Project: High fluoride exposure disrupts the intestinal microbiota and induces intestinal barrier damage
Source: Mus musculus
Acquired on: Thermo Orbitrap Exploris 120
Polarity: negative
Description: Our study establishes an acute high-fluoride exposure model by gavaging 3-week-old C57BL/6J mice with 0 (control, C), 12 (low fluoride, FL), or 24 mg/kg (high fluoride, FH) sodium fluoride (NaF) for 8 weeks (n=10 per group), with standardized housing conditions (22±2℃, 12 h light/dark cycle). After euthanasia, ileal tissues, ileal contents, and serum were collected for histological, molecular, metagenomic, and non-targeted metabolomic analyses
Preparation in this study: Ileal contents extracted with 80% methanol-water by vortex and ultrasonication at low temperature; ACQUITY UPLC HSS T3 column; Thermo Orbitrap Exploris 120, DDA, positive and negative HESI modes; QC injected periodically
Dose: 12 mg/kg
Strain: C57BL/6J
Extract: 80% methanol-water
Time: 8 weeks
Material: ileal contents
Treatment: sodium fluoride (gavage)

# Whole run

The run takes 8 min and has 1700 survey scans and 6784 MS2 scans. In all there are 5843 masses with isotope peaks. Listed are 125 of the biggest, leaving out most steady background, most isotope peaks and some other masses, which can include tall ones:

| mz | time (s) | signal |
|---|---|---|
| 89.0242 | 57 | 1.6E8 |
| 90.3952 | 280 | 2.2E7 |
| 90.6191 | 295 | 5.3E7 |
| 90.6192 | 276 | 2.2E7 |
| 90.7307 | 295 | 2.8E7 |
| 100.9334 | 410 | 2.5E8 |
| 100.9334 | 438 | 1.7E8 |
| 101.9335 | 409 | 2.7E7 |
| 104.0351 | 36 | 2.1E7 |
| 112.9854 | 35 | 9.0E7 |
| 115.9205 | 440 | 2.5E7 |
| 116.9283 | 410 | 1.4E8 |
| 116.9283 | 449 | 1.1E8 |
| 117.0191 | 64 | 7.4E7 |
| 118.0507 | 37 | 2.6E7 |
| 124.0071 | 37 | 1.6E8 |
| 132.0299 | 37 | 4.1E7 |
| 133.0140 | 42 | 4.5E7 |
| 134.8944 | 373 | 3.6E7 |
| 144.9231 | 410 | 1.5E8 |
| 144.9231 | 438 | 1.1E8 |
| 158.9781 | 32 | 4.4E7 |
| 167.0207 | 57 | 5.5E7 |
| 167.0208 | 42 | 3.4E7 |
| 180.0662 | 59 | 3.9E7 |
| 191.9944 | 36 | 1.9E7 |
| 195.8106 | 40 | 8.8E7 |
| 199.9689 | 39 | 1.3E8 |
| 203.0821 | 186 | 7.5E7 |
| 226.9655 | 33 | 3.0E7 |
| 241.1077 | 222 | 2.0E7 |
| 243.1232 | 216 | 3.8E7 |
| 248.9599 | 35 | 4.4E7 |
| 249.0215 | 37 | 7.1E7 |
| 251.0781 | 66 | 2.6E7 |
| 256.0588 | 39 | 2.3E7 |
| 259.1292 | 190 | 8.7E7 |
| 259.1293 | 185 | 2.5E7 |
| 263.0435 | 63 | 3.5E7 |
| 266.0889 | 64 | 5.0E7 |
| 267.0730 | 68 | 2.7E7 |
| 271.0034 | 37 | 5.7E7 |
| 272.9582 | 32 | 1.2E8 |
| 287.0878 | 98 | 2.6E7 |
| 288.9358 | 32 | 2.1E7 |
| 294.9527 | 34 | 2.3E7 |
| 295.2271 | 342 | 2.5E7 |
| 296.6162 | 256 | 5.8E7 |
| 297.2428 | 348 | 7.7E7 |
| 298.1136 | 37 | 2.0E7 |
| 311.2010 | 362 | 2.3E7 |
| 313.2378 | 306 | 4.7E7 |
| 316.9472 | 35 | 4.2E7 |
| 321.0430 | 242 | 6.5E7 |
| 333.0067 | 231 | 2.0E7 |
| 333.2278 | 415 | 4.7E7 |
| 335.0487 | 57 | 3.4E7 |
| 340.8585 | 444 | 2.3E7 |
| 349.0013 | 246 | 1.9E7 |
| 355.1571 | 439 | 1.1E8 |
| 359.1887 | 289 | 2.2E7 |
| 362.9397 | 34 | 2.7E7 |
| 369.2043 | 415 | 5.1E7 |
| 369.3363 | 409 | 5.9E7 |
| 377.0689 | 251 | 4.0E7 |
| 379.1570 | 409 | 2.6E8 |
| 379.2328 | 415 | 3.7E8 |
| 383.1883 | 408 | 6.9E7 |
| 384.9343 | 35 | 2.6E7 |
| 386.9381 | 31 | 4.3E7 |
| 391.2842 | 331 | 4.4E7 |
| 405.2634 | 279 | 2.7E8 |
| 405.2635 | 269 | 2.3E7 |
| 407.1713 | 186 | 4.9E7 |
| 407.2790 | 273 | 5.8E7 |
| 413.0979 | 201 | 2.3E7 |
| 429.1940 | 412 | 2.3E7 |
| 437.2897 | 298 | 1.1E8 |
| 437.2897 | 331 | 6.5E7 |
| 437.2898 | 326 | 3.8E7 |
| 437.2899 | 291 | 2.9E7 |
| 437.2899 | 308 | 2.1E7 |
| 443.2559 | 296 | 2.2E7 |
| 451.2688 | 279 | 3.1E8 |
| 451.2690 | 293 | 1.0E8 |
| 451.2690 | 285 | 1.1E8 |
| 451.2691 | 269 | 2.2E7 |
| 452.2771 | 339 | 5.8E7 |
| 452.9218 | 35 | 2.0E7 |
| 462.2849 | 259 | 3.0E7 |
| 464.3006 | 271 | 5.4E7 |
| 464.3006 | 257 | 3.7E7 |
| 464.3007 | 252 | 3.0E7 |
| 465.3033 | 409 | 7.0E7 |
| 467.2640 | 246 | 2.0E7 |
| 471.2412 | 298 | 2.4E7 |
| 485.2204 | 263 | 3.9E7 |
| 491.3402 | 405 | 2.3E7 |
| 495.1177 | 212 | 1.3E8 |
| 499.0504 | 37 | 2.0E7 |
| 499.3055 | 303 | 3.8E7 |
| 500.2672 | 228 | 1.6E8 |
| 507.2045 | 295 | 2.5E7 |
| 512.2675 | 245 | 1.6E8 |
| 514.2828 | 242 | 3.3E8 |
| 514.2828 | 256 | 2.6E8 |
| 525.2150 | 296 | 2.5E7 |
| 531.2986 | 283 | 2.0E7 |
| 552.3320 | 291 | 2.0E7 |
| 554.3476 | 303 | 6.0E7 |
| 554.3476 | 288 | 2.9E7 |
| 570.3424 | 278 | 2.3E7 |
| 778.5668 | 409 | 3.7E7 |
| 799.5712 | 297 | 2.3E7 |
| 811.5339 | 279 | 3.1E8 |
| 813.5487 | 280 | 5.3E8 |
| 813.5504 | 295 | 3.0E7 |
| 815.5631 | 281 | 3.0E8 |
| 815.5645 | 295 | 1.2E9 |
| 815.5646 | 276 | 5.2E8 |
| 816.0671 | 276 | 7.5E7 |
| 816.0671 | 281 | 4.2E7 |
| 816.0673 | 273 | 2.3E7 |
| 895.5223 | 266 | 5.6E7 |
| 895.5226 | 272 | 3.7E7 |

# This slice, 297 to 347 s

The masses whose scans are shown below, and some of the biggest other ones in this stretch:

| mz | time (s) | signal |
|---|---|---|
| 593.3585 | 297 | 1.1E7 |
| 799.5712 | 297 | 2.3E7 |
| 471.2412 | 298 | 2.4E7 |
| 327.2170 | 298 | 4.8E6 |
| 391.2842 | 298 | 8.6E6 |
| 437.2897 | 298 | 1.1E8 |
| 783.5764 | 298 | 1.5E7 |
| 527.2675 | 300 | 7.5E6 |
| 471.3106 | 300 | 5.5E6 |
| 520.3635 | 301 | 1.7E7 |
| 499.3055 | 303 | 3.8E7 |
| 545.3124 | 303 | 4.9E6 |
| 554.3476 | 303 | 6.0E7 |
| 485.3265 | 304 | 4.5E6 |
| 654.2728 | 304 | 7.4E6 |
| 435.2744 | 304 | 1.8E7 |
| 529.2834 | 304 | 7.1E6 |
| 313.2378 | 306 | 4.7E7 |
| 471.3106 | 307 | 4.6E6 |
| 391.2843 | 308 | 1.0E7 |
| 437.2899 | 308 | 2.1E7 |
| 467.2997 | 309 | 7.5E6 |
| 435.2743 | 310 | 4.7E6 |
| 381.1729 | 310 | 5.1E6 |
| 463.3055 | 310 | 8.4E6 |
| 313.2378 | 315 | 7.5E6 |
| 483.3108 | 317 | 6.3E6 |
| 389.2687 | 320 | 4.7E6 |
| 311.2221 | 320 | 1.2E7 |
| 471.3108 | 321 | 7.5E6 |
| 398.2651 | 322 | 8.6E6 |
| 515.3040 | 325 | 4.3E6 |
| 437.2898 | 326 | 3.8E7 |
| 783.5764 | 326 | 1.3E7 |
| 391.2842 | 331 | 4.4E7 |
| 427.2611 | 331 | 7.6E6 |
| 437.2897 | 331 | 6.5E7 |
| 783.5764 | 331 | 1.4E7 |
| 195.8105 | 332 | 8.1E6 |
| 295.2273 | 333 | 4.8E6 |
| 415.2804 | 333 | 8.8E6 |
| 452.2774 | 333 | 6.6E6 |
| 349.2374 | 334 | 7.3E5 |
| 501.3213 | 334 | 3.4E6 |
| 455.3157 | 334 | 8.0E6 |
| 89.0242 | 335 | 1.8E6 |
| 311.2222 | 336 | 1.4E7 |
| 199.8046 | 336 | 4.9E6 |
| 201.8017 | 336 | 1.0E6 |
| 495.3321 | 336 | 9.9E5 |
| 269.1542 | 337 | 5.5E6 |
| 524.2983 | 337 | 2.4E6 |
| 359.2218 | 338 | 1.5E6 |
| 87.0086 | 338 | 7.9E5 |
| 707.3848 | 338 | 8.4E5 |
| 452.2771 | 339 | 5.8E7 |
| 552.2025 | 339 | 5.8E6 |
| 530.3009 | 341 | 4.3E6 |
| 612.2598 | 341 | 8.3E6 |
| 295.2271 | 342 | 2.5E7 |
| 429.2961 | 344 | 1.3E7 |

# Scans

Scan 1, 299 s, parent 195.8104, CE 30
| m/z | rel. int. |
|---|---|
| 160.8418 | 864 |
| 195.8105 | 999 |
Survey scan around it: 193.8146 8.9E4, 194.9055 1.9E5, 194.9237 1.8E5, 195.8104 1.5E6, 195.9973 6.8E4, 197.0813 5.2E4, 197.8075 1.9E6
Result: Likely inorganic or metal-containing ion. This scan alone may not settle the call. Confidence 0.76.

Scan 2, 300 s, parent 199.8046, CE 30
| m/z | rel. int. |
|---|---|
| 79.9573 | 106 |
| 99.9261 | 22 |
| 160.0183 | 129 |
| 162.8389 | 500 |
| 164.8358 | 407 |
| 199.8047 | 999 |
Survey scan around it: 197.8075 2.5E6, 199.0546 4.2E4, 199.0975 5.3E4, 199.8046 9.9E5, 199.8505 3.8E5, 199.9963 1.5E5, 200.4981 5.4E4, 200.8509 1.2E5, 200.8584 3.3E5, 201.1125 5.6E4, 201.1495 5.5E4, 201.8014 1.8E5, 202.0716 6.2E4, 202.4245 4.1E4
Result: Likely inorganic or metal-containing ion. Confidence 0.80.

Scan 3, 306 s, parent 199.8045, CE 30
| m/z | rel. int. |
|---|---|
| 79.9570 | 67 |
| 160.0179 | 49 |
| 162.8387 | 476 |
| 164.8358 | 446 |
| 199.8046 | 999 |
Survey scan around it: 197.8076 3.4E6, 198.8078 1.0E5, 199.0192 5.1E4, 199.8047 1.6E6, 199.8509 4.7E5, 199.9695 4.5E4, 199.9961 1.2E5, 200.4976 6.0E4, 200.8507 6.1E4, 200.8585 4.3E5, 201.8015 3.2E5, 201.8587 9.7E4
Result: Likely inorganic or metal-containing ion. Confidence 0.80.

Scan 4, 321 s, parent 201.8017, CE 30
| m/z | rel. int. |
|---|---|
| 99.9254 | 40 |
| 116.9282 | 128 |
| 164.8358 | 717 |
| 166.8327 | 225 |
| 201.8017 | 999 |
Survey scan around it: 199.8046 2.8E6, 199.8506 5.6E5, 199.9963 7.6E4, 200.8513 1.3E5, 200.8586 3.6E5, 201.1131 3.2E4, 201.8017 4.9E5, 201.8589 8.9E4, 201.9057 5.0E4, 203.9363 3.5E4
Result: Likely inorganic or metal-containing ion. Confidence 0.80.

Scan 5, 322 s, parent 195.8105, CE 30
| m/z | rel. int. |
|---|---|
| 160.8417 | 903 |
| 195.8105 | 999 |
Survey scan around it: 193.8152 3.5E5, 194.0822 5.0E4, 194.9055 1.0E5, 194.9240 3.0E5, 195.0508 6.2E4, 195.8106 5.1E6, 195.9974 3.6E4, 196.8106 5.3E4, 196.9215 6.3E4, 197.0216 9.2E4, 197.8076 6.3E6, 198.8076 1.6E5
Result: Likely inorganic or metal-containing ion. This scan alone may not settle the call. Confidence 0.76.

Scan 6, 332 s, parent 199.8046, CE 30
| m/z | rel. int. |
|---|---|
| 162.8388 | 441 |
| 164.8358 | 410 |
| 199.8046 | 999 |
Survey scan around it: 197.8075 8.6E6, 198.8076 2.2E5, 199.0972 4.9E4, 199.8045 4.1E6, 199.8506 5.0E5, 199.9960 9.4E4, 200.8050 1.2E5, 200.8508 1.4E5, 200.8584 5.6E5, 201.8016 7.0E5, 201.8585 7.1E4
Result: Likely inorganic or metal-containing ion. This scan alone may not settle the call. Confidence 0.78.

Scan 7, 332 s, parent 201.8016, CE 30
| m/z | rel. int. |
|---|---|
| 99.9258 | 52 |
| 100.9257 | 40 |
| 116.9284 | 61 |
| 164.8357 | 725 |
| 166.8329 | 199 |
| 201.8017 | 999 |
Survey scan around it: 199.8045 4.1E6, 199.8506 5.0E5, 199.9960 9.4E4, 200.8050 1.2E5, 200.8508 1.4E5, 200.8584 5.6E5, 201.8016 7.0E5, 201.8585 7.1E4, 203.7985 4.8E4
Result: Likely inorganic or metal-containing ion. Confidence 0.80.

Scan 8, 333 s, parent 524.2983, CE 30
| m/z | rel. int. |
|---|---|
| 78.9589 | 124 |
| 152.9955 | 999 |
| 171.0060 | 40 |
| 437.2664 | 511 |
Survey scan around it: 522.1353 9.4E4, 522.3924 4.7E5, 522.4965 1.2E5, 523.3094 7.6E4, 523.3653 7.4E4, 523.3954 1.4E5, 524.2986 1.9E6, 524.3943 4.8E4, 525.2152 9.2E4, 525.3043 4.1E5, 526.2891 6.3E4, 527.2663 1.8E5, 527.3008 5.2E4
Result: LPS 18:0, C24H48NO9P, [M-H]- (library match).
Annotated peaks:
- 78.9589 O3P-
- 152.9955 C3H6O5P-
- 171.0060 C3H8O6P-
- 437.2664 C21H42O7P- loss of C3H5NO2

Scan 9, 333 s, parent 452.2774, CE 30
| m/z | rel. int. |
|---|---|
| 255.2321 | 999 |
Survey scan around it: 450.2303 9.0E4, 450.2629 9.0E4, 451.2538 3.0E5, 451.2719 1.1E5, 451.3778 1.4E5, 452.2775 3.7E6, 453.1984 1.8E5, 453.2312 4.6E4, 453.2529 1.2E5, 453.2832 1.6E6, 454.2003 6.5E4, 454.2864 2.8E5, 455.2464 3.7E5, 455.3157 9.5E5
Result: lysophosphatidylethanolamine; LPE 16:0; C21H44NO7P; [M-H]-. Branching and the place of the chain on the backbone are not determined.
Annotated peaks:
- 255.2321 C16H31O2- loss of C5H12NO5P

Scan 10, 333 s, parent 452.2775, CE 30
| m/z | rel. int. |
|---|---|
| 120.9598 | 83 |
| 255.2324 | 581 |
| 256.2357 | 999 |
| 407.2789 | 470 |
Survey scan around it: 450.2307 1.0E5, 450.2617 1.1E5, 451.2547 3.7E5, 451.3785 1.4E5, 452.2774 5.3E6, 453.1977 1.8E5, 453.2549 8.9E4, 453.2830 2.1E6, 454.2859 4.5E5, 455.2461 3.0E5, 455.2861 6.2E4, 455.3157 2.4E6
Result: Lipid: LPE 16:0 (C21H44NO7P, [M-H]-).
Annotated peaks:
- 255.2324 C16H31O2- loss of C5H12NO5P

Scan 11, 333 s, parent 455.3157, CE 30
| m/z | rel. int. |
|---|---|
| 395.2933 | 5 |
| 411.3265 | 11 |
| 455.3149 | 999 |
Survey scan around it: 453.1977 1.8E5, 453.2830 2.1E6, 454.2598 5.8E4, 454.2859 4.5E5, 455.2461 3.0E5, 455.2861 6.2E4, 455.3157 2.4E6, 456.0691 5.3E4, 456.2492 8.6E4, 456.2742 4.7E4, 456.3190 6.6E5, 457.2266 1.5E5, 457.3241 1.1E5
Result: Ion formula C29H43O4-; adduct and structure open. Confidence 0.98.
Annotated peaks:
- 411.3265 C28H43O2- loss of CO2
- 455.3149 C29H43O4- precursor

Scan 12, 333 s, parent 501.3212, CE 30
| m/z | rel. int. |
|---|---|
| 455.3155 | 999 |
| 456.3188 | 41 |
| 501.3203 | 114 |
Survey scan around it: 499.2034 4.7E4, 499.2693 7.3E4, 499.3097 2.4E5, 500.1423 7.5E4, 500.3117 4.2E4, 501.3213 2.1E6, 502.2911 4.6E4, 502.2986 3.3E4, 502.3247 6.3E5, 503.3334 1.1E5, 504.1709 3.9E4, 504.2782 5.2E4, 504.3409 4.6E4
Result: Ion formula C30H45O6-; adduct and structure open. Confidence 0.99.
Annotated peaks:
- 455.3155 C29H43O4- loss of CH2O2
- 501.3203 C30H45O6- precursor

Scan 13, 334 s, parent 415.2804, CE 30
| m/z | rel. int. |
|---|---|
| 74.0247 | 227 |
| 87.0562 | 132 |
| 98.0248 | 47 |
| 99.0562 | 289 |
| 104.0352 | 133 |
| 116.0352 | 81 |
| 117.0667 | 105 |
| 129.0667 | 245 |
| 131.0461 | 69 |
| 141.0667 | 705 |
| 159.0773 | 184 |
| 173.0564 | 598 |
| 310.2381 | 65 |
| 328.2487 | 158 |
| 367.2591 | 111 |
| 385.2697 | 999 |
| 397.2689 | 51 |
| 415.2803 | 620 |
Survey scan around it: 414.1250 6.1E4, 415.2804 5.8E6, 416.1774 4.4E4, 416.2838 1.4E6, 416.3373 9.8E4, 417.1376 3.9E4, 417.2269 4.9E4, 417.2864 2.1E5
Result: C21H39N2O6-; most likely C21H40N2O6 as [M-H]-. No structure assigned. Confidence 1.00.
Chance of each structure for C21H40N2O6 [M-H]-:
- CCCCCCCCCCCCCC(O)CC(=O)NCC(=O)NC(CO)C(=O)O (in silico) (0.15)
- CC(C)CCCCCCCCCCC(O)CC(=O)NCC(=O)NC(CO)C(=O)O (in silico) (0.03)
- other (0.82)
Annotated peaks:
- 74.0247 C2H4NO2-
- 87.0562 C3H7N2O-
- 98.0248 C4H4NO2-
- 99.0562 C4H7N2O-
- 104.0352 C3H6NO3-
- 116.0352 C4H6NO3-
- 117.0667 C4H9N2O2-
- 129.0667 C5H9N2O2-
- 131.0461 C4H7N2O3-
- 141.0667 C6H9N2O2-
- 159.0773 C6H11N2O3-
- 173.0564 C6H9N2O4-
- 310.2381 C18H32NO3- loss of C3H7NO3
- 328.2487 C18H34NO4- loss of C3H5NO2
- 367.2591 C20H35N2O4- loss of CH4O2
- 385.2697 C20H37N2O5- loss of CH2O
- 397.2689 C21H37N2O5- loss of H2O
- 415.2803 C21H39N2O6- precursor

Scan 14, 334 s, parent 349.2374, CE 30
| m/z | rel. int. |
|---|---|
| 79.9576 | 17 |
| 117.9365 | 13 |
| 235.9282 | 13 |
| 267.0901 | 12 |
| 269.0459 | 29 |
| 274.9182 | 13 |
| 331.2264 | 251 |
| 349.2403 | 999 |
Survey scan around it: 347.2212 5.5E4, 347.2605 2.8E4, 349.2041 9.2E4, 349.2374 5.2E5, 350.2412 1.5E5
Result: Formula candidates: C21H33O4-, score 0.93. The first would be C21H34O4 as [M-H]-. Mass differences fit H2O to 331.2264.

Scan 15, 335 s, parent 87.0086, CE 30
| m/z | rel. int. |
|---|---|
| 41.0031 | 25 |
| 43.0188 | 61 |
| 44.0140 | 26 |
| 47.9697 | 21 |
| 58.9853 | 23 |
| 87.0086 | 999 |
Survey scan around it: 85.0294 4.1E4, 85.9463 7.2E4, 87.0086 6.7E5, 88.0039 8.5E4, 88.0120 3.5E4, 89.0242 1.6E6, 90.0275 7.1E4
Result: Ion formula C3H3O3-; adduct and structure open. Confidence 1.00.
Annotated peaks:
- 41.0031 C2HO- loss of CH2O2
- 43.0188 C2H3O- loss of CO2
- 87.0086 C3H3O3- precursor

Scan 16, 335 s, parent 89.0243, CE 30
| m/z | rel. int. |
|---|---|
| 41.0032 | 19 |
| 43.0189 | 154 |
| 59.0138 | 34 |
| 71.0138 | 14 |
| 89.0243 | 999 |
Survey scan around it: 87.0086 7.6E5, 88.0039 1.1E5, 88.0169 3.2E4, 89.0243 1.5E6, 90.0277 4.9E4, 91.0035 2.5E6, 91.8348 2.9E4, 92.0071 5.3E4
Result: Ion formula C3H5O3-; adduct and structure open. Confidence 1.00.
Annotated peaks:
- 41.0032 C2HO- loss of CH4O2
- 43.0189 C2H3O- loss of CH2O2
- 59.0138 C2H3O2- loss of CH2O
- 71.0138 C3H3O2- loss of H2O
- 89.0243 C3H5O3- precursor

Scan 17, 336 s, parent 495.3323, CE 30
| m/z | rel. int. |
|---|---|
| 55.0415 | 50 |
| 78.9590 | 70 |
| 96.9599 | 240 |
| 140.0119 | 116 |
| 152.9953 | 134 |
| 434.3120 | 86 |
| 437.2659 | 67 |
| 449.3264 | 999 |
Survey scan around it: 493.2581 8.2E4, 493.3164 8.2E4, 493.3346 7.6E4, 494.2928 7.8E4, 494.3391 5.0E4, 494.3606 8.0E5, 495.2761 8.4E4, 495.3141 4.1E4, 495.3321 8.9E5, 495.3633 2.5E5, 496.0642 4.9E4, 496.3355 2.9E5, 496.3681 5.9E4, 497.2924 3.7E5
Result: Ion formula C28H47O7-; adduct and structure open. This scan alone may not settle the call. Confidence 0.95.
Annotated peaks:
- 140.0119 C6H4O4-•
- 449.3264 C27H45O5- loss of CH2O2

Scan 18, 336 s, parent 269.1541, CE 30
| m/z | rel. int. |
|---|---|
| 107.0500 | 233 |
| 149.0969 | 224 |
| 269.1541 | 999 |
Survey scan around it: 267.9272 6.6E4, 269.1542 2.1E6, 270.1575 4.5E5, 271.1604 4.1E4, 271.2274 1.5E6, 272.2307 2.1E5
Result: C18H21O2-; most likely C18H22O2 as [M-H]-. No structure assigned. Confidence 1.00.
Annotated peaks:
- 107.0500 C7H7O- loss of C11H14O
- 149.0969 C10H13O- loss of C8H8O
- 269.1541 C18H21O2- precursor

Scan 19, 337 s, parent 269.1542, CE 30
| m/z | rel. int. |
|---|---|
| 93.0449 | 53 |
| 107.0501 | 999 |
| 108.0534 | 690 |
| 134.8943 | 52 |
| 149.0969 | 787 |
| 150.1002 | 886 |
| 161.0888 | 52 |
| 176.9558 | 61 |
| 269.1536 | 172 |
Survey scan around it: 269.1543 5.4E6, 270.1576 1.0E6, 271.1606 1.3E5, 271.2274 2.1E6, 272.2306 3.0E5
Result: C18H21O2-; most likely C18H22O2 as [M-H]-. No structure assigned. Confidence 1.00.
Chance of each structure for C18H22O2 [M-H]-:
- 2-[(5-tert-butyl-2-hydroxyphenyl)methyl]-4-methylphenol, Cc1ccc(O)c(Cc2cc(C(C)(C)C)ccc2O)c1 (0.10)
- 2-tert-butyl-6-[(2-hydroxy-5-methylphenyl)methyl]phenol, Cc1ccc(O)c(Cc2cccc(C(C)(C)C)c2O)c1 (0.04)
- CCCc1cc(C)c(O)c(Cc2cc(C)ccc2O)c1 (0.03)
- Cc1ccc(O)c(Cc2cc(C)cc(C(C)C)c2O)c1 (in silico) (0.03)
- other (0.80)
Annotated peaks:
- 107.0501 C7H7O- loss of C11H14O
- 149.0969 C10H13O- loss of C8H8O
- 269.1536 C18H21O2- precursor

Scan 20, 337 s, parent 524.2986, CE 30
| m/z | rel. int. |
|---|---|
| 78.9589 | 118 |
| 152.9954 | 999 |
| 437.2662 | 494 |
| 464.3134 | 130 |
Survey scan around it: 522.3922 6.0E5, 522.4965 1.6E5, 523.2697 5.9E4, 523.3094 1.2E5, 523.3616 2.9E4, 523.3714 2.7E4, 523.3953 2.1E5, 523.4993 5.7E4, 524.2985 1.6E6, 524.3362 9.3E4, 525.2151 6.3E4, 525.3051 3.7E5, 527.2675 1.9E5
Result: [M-H]- of LPS 18:0, C24H48NO9P; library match, given at the level the spectrum supports.
Annotated peaks:
- 78.9589 O3P-
- 152.9954 C3H6O5P-
- 437.2662 C21H42O7P- loss of C3H5NO2

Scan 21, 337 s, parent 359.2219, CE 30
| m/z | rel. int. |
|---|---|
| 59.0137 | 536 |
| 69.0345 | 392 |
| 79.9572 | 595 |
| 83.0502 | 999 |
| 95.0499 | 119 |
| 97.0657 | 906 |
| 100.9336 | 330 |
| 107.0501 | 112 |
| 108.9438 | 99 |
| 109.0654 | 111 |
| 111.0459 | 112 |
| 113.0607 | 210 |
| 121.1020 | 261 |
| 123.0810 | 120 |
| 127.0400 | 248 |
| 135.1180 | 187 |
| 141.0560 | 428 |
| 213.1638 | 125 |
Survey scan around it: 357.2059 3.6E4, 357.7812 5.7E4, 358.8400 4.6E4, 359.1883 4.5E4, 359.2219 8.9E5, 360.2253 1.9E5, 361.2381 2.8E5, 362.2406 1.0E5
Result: C22H31O4-; most likely C22H32O4 as [M-H]-. No structure assigned. Confidence 0.92.
Annotated peaks:
- 59.0137 C2H3O2-
- 69.0345 C4H5O-
- 83.0502 C5H7O-
- 95.0499 C6H7O-
- 97.0657 C6H9O-
- 107.0501 C7H7O-
- 109.0654 C7H9O-
- 111.0459 C6H7O2-
- 113.0607 C6H9O2-
- 121.1020 C9H13-
- 123.0810 C8H11O-
- 127.0400 C6H7O3-
- 135.1180 C10H15-
- 141.0560 C7H9O3-
- 213.1638 C16H21- loss of C6H10O4

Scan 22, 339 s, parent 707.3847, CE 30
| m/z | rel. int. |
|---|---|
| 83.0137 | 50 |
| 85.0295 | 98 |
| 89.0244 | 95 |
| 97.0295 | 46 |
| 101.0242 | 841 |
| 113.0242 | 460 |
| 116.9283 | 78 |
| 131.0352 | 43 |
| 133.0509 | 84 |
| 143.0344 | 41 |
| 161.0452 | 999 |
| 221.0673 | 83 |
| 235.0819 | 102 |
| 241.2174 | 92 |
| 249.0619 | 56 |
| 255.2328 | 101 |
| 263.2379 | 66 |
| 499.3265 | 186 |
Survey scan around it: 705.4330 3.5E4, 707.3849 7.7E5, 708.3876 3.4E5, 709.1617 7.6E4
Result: C34H59O15-; most likely C34H60O15 as [M-H]-. No structure assigned. Confidence 0.75.
Annotated peaks:
- 83.0137 C4H3O2-
- 85.0295 C4H5O2-
- 89.0244 C3H5O3-
- 97.0295 C5H5O2-
- 101.0242 C4H5O3-
- 113.0242 C5H5O3-
- 131.0352 C5H7O4-
- 133.0509 C5H9O4-
- 143.0344 C6H7O4-
- 161.0452 C6H9O5-
- 235.0819 C9H15O7-
- 241.2174 C15H29O2-
- 249.0619 C9H13O8-
- 255.2328 C16H31O2-
- 263.2379 C18H31O-
- 499.3265 C27H47O8-

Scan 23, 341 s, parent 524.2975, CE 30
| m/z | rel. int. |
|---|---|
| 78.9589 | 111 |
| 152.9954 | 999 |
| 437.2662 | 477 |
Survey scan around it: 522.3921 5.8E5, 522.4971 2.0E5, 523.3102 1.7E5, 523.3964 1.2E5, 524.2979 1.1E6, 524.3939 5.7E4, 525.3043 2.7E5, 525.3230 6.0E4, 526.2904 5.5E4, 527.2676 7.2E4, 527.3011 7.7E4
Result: LPS 18:0, C24H48NO9P, [M-H]- (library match).
Annotated peaks:
- 78.9589 O3P-
- 152.9954 C3H6O5P-
- 437.2662 C21H42O7P- loss of C3H5NO2

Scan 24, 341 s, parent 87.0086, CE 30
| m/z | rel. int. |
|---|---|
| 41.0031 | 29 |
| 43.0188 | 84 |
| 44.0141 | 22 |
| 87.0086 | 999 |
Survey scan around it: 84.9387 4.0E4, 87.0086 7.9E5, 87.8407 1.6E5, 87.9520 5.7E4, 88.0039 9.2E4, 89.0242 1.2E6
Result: Ion formula C3H3O3-; adduct and structure open. Confidence 1.00.
Annotated peaks:
- 41.0031 C2HO- loss of CH2O2
- 43.0188 C2H3O- loss of CO2
- 87.0086 C3H3O3- precursor

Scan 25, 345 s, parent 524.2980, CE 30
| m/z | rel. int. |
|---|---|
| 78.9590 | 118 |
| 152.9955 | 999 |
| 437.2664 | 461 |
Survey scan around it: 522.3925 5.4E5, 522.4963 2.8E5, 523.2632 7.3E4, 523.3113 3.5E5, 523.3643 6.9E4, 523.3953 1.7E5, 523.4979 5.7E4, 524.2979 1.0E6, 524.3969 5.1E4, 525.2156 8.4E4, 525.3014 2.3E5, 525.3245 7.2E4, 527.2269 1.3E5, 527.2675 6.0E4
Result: LPS 18:0, C24H48NO9P, [M-H]- (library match). The spectrum gives chain length, not branching or attachment site.
Annotated peaks:
- 78.9590 O3P-
- 152.9955 C3H6O5P-
- 437.2664 C21H42O7P- loss of C3H5NO2

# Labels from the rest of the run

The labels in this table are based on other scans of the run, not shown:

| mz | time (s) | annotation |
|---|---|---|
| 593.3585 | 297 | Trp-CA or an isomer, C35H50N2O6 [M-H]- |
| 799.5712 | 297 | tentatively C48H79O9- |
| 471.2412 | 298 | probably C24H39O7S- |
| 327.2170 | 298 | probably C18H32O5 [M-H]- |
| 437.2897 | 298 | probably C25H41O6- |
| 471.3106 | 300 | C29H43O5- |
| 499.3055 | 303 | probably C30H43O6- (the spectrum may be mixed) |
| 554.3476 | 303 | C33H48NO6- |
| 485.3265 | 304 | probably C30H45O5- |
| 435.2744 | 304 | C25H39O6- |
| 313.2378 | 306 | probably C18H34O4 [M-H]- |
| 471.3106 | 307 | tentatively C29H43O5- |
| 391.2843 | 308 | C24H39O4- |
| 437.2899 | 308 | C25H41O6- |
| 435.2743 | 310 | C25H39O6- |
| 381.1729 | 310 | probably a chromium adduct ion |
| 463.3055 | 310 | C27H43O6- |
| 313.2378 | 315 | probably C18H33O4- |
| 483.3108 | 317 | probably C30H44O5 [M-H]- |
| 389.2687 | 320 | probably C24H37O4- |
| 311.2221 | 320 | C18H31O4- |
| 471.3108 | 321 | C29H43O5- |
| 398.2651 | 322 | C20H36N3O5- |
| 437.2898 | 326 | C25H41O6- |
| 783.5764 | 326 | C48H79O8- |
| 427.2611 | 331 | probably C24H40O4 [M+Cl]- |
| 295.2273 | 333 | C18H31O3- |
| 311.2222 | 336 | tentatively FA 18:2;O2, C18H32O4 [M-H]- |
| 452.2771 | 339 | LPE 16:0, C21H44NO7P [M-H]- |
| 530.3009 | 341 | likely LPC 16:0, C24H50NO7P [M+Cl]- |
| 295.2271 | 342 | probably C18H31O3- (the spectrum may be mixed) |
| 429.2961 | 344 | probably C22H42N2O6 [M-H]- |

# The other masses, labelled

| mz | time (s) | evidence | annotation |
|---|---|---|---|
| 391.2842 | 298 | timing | probably [M-H]- of the molecule that gives 437.2897 (C24H40O4) |
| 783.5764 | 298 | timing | probably [2M-H]- of the molecule that gives 437.2897 (C24H40O4) |
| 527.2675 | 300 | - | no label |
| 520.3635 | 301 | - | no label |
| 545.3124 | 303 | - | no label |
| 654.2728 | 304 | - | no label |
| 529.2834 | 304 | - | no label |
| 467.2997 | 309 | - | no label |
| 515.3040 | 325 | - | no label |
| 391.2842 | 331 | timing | probably [M-H]- of the molecule that gives 427.2611 (C24H40O4) |
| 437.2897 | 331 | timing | probably [M+HCOO]- of the molecule that gives 427.2611 (C24H40O4) |
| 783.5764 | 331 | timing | probably [2M-H]- of the molecule that gives 427.2611 (C24H40O4) |
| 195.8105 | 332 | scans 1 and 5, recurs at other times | probably an inorganic or metal-containing ion (perhaps background, or a peak's tail) |
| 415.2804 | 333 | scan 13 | probably C21H40N2O6 [M-H]- |
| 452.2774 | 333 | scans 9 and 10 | LPE 16:0, C21H44NO7P [M-H]- |
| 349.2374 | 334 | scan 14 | no label |
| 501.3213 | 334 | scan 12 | C30H45O6- |
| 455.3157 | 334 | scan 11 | C29H43O4- |
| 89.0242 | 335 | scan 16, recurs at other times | C3H5O3- (perhaps background, or a peak's tail) |
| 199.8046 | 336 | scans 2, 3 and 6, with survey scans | probably an isotope peak of 197.8076 |
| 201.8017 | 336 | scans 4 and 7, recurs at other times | probably an inorganic or metal-containing ion (perhaps background, or a peak's tail) |
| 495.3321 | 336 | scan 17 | probably C28H47O7- |
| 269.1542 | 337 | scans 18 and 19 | probably C18H22O2 [M-H]- |
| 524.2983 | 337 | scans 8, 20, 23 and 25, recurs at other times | putatively LPS 18:0, C24H48NO9P [M-H]- (perhaps background, or a peak's tail) |
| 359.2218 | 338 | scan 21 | probably C22H32O4 [M-H]- |
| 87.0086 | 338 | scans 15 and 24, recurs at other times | C3H3O3- (perhaps background, or a peak's tail) |
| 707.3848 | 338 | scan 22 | probably C34H60O15 [M-H]- |
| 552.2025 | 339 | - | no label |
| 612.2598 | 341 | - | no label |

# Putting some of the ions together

- At 298 s, 3 masses probably come from one molecule, C24H40O4: 437.2897 [M+HCOO]-, 391.2842 [M-H]- and 783.5764 [2M-H]-.
- At 331 s, 4 masses probably come from one molecule, C24H40O4: 427.2611 [M+Cl]-, 391.2842 [M-H]-, 437.2897 [M+HCOO]- and 783.5764 [2M-H]-.